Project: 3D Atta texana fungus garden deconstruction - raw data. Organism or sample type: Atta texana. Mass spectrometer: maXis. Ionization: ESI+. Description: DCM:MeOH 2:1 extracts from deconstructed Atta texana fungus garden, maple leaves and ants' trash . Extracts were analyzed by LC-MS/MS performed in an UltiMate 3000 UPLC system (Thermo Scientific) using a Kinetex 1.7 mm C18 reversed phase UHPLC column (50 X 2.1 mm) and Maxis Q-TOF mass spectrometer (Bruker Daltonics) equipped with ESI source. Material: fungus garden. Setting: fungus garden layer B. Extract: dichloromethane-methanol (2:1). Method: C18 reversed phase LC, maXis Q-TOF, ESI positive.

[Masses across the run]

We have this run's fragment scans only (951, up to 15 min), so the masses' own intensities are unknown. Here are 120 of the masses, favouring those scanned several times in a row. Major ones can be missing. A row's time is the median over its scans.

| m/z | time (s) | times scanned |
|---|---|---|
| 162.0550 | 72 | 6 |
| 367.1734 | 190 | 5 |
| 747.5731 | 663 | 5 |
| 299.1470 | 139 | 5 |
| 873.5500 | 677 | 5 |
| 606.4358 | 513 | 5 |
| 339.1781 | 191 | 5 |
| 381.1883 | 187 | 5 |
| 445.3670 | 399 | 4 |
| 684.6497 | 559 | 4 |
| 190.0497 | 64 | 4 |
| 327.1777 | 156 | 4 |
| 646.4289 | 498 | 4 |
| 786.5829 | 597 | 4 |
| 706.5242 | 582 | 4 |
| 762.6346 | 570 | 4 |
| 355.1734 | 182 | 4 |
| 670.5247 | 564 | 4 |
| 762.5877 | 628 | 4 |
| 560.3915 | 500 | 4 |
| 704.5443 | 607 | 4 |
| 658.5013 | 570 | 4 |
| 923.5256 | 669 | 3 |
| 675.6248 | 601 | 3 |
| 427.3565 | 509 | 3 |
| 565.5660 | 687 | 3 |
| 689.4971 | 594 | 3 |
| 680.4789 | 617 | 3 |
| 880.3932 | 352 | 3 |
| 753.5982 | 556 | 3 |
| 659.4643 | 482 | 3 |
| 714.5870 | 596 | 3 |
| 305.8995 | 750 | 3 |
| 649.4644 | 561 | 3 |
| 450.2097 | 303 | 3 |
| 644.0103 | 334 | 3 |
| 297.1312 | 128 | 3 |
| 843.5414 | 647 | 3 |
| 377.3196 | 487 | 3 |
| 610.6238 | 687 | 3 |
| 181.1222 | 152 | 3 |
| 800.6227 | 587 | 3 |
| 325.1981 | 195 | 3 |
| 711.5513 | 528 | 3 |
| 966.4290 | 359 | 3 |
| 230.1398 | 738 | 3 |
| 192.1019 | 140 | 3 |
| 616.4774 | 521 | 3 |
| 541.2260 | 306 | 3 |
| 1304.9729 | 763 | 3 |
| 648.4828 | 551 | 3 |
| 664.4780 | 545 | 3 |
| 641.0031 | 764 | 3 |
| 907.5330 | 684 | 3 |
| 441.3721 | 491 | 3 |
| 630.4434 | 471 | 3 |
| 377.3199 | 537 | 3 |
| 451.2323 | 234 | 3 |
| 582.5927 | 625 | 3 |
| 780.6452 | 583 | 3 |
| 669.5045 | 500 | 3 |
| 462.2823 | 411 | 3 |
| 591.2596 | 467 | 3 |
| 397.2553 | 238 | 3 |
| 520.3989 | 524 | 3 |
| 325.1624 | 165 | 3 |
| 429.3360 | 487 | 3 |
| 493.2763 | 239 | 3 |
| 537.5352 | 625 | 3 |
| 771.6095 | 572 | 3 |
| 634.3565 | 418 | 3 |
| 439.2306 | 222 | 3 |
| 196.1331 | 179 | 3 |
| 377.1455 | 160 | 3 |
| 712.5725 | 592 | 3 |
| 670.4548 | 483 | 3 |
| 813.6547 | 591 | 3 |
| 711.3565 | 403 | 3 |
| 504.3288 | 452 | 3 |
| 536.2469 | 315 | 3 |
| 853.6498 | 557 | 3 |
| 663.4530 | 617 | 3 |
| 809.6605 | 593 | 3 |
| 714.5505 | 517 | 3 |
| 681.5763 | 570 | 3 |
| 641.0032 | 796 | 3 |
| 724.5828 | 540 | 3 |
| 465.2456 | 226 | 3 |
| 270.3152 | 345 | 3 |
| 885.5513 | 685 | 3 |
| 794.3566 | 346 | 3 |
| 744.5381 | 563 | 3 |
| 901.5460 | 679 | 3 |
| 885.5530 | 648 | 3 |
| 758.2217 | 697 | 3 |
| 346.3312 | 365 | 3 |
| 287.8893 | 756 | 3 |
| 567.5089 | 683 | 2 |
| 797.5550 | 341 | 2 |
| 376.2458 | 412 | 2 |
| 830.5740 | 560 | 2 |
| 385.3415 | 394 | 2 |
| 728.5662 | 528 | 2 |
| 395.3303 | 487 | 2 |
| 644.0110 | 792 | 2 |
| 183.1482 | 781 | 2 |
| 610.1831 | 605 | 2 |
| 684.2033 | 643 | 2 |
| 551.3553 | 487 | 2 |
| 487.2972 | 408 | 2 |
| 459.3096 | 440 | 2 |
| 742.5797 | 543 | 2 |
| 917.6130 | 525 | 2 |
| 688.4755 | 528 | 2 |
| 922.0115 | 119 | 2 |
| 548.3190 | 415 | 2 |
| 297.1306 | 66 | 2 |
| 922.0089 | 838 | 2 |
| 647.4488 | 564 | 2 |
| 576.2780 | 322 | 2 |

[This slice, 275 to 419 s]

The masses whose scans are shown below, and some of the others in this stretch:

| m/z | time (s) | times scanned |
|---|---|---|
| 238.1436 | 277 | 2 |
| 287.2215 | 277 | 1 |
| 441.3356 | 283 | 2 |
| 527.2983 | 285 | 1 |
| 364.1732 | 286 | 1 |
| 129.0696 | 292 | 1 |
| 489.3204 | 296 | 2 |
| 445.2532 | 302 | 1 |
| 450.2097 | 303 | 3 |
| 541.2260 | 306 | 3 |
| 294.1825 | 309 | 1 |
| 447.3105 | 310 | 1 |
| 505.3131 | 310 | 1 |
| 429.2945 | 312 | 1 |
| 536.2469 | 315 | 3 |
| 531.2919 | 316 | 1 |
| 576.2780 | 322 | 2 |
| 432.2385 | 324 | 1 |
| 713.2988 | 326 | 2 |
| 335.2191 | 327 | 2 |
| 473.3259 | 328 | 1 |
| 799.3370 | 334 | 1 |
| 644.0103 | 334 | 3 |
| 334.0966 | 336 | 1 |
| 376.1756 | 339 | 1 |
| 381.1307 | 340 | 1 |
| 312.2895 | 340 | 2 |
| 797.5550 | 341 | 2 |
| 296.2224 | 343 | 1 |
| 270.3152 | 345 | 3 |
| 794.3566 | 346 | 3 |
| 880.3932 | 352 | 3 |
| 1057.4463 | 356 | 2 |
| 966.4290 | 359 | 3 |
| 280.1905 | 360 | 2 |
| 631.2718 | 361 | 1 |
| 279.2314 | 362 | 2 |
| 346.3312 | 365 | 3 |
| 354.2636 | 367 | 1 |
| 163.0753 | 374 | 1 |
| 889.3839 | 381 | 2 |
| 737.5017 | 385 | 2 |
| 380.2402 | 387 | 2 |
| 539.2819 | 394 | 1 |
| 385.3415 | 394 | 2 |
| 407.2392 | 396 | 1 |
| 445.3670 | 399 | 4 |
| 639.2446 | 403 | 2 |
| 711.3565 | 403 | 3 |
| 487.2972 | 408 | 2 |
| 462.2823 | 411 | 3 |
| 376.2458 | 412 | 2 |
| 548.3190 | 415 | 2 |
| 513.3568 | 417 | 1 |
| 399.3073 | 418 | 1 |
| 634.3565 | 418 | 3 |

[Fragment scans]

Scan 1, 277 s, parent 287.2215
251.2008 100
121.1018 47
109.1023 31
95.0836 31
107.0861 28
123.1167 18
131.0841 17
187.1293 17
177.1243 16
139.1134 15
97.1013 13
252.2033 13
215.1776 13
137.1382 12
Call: Ion C16H31O4+, likely [M+H]+ of C16H30O4; structure open. Estimated probability 0.73.
Fragment ions:
97.1013: C7H13+
107.0861: C8H11+
121.1018: C9H13+
123.1167: C9H15+
251.2008: C16H27O2+ loss of 2 H2O

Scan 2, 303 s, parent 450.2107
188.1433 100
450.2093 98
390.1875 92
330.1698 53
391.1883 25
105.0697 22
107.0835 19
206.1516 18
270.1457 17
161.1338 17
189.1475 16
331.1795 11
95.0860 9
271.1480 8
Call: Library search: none. Formula: undetermined. Small ions: 105.0697 C8H9+, 95.0860 C7H11+.

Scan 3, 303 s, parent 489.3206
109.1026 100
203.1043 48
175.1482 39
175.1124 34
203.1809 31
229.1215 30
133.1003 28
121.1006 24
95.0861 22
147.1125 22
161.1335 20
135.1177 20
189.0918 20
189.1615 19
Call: Ion formula probably C29H45O6+.

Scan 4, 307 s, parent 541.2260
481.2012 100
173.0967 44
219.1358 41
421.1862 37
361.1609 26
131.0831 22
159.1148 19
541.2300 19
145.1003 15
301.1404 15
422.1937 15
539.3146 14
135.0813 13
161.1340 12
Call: Ion formula probably C24H38NaO12+. A better scan would help confirm this. Estimated probability 0.83.
Fragment ions:
135.0813: C9H11O+
145.1003: C11H13+
173.0967: C12H13O+
219.1358: C12H20NaO2+
301.1404: C16H22NaO4+
361.1609: C18H26NaO6+
421.1862: C22H29O8+
422.1937: C22H30O8+•
541.2300: C24H38NaO12+ (precursor)

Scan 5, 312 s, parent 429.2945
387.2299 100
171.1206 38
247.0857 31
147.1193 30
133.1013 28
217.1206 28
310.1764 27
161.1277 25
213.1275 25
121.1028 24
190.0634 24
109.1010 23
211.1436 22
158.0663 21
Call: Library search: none. Formula: undetermined. Small ions: 133.1013 C10H13+, 109.1010 C8H13+.

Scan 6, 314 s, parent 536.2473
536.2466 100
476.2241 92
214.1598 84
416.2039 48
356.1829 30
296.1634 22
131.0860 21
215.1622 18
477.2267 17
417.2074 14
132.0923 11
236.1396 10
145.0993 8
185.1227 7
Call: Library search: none. Formula: undetermined. Precursor loses C6H12O6 to 356.1829. Small ions: 131.0860 C10H11+.

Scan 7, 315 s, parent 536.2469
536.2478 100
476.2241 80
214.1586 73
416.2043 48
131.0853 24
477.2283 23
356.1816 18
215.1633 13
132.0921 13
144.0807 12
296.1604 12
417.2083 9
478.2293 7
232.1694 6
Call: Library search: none. Formula: undetermined. Small ions: 144.0807 C10H10N+, 131.0853 C10H11+.

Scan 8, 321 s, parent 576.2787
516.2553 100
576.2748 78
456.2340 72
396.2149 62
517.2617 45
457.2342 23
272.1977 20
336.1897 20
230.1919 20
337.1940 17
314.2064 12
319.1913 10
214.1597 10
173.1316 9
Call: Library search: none. Formula: undetermined. Precursor loses C6H12O6 to 396.2149. Small ions: 173.1316 C13H17+.

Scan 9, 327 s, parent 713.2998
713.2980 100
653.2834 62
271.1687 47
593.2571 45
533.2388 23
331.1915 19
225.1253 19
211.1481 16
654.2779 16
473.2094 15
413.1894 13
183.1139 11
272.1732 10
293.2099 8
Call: Ion formula probably C32H50NaO16+. A better scan would help confirm this. Estimated probability 0.80.
Fragment ions:
211.1481: C16H19+
225.1253: C14H18NaO+
271.1687: C18H23O2+
331.1915: C20H27O4+
713.2980: C32H50NaO16+ (precursor)

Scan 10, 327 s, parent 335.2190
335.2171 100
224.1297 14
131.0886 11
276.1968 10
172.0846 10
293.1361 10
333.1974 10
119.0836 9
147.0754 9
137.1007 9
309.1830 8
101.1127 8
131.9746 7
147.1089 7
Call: Ion formula probably C18H32NaO4+.

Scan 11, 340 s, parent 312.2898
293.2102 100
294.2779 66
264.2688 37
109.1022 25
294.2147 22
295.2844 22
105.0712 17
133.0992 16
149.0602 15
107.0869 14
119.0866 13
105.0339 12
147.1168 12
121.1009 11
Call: Composition C19H38NO2+; not identified further.

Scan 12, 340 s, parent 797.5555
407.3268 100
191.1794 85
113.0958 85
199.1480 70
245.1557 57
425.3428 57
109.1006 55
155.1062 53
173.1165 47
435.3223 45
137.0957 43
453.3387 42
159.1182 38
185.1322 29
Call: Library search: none. Formula: undetermined. Small ions: 109.1006 C8H13+.

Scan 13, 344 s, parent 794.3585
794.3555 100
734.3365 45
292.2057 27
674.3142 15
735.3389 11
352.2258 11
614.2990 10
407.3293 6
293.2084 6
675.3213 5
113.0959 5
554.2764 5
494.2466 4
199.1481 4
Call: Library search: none. Formula: undetermined. Precursor loses C2H4O2 to 734.3365.

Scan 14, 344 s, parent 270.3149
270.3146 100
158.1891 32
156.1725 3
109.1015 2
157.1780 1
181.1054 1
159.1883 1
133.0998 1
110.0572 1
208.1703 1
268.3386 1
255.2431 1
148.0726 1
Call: Composition C18H40N+; not identified further. A better scan would help confirm this.

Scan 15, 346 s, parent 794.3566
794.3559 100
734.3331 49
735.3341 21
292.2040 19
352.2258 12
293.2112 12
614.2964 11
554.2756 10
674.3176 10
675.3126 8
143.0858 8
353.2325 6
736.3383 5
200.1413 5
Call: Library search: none. Formula: undetermined. Precursor loses C2H4O2 to 734.3331, C6H12O6 to 614.2964. Small ions: 143.0858 C11H11+.

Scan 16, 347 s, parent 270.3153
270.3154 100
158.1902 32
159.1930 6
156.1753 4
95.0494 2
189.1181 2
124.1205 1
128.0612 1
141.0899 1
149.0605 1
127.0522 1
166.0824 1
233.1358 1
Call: Composition C18H40N+; not identified further. Estimated probability 0.95. Likely class: Organonitrogen compounds. A better scan would help confirm this.
Fragment ions:
156.1753: C10H22N+
158.1902: C10H24N+
270.3154: C18H40N+ (precursor)

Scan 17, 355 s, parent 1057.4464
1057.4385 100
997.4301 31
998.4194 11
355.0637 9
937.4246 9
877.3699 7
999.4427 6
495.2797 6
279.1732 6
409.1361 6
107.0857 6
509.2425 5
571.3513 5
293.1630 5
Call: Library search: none. Formula: undetermined. Small ions: 107.0857 C8H11+.

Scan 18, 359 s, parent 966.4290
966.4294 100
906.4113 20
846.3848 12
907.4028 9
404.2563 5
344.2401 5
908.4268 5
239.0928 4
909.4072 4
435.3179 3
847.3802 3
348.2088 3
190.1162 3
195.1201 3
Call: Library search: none. Formula: undetermined. Precursor loses C2H4O2 to 906.4113.

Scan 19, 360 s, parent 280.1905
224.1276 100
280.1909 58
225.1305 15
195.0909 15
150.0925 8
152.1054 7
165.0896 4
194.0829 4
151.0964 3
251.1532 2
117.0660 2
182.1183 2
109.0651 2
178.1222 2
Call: Ion C16H26NO3+, likely [M+H]+ of C16H25NO3; structure open. A better scan would help confirm this. Estimated probability 0.91.
Fragment ions:
224.1276: C12H18NO3+ loss of C4H8
280.1909: C16H26NO3+ (precursor)
Possible structures for C16H25NO3 [M+H]+ (probability):
Axomadol, COc1cccc(C2(O)CC(O)CCC2CN(C)C)c1 (38%)
other (62%)

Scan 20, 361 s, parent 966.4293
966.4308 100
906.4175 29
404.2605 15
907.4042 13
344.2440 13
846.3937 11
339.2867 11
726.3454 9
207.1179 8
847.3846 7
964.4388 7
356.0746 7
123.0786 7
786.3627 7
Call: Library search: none. Formula: undetermined.

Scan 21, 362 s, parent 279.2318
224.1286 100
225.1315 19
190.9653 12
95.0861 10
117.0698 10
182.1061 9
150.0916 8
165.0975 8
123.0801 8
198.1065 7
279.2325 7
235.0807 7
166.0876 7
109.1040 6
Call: Composition C18H31O2+; not identified further. Some main peaks are unassigned, so the spectrum may be mixed.

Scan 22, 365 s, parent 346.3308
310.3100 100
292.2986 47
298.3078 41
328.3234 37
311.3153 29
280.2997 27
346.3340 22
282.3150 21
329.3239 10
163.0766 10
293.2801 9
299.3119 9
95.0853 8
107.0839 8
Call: Composition C20H44NO3+; not identified further. A better scan would help confirm this. Estimated probability 0.96.
Fragment ions:
95.0853: C7H11+
280.2997: C19H38N+
282.3150: C19H40N+ loss of CH2O2 + H2O
292.2986: C20H38N+ loss of 3 H2O
310.3100: C20H40NO+ loss of 2 H2O
346.3340: C20H44NO3+ (precursor)

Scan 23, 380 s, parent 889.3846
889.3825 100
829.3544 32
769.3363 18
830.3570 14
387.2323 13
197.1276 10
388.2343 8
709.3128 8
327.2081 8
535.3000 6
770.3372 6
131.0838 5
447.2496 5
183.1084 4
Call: Ion formula probably C43H62NaO18+. A better scan would help confirm this.

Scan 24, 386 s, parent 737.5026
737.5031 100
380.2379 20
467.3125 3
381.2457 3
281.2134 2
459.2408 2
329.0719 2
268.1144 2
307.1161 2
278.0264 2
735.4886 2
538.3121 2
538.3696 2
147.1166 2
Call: Ion formula probably C36H74NaO13+. This ion alone may not settle the call.

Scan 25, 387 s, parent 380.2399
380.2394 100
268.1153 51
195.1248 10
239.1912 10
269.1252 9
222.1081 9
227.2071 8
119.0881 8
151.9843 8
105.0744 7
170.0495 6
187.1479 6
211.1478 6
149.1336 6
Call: Ion formula probably C19H35NNaO5+. A better scan would help confirm this.

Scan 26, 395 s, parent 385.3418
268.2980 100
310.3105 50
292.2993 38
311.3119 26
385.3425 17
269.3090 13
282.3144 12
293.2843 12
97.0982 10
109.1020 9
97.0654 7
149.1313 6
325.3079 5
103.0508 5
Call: Ion formula probably C22H45N2O3+. A better scan would help confirm this.

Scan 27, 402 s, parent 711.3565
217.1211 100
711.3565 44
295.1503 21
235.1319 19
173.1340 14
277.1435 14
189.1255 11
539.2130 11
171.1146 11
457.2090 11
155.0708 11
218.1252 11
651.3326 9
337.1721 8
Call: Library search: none. Formula: undetermined. Small ions: 155.0708 C8H11O3+.

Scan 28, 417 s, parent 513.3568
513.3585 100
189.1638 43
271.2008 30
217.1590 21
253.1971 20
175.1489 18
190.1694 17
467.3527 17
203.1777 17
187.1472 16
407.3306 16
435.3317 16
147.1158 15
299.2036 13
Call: Composition C32H49O5+; not identified further.

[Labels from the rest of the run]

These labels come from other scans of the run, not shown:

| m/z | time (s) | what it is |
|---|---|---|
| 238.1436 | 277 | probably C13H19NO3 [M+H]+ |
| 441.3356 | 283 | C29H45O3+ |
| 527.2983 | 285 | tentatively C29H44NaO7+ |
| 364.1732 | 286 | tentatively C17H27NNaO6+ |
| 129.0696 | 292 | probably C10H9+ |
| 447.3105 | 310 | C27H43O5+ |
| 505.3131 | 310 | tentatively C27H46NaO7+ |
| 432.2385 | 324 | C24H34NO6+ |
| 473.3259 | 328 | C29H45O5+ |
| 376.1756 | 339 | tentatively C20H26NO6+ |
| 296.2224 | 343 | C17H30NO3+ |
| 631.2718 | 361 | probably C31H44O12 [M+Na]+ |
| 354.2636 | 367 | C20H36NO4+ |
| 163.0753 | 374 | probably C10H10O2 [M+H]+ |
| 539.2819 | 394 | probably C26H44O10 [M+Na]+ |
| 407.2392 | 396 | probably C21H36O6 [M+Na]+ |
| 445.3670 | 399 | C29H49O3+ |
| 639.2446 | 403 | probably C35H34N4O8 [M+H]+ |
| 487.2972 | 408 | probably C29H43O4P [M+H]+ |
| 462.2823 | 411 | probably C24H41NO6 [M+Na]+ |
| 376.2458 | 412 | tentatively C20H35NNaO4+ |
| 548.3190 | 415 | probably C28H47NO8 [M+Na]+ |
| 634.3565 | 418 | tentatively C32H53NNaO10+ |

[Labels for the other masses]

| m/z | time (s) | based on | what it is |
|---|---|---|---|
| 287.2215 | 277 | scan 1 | probably C16H30O4 [M+H]+ |
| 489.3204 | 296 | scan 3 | tentatively C29H45O6+ |
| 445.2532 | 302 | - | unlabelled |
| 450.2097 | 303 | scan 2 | unlabelled |
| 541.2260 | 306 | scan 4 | tentatively C24H38NaO12+ |
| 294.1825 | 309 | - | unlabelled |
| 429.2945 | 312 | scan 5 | unlabelled |
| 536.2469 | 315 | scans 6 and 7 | unlabelled |
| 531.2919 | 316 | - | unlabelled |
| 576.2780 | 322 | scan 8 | unlabelled |
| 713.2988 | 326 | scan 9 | tentatively C32H50NaO16+ |
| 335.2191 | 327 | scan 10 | tentatively C18H32NaO4+ |
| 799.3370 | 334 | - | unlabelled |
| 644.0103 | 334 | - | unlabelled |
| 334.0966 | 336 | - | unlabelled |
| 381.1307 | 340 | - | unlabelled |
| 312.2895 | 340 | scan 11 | probably C19H38NO2+ |
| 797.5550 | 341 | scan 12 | unlabelled |
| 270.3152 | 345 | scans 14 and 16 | probably C18H40N+ |
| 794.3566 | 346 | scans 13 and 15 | unlabelled |
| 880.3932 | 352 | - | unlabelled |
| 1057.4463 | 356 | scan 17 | unlabelled |
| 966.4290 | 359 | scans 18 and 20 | unlabelled |
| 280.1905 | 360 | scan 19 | probably C16H25NO3 [M+H]+ |
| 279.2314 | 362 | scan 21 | probably C18H31O2+ (the spectrum may be mixed) |
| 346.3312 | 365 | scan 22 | probably C20H44NO3+ |
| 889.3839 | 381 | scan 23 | tentatively C43H62NaO18+ |
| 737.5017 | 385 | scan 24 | tentatively C36H74NaO13+ |
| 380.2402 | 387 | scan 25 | tentatively C19H35NNaO5+ |
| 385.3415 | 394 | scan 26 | tentatively C22H45N2O3+ |
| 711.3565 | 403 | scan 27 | unlabelled |
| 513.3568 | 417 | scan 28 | probably C32H49O5+ |
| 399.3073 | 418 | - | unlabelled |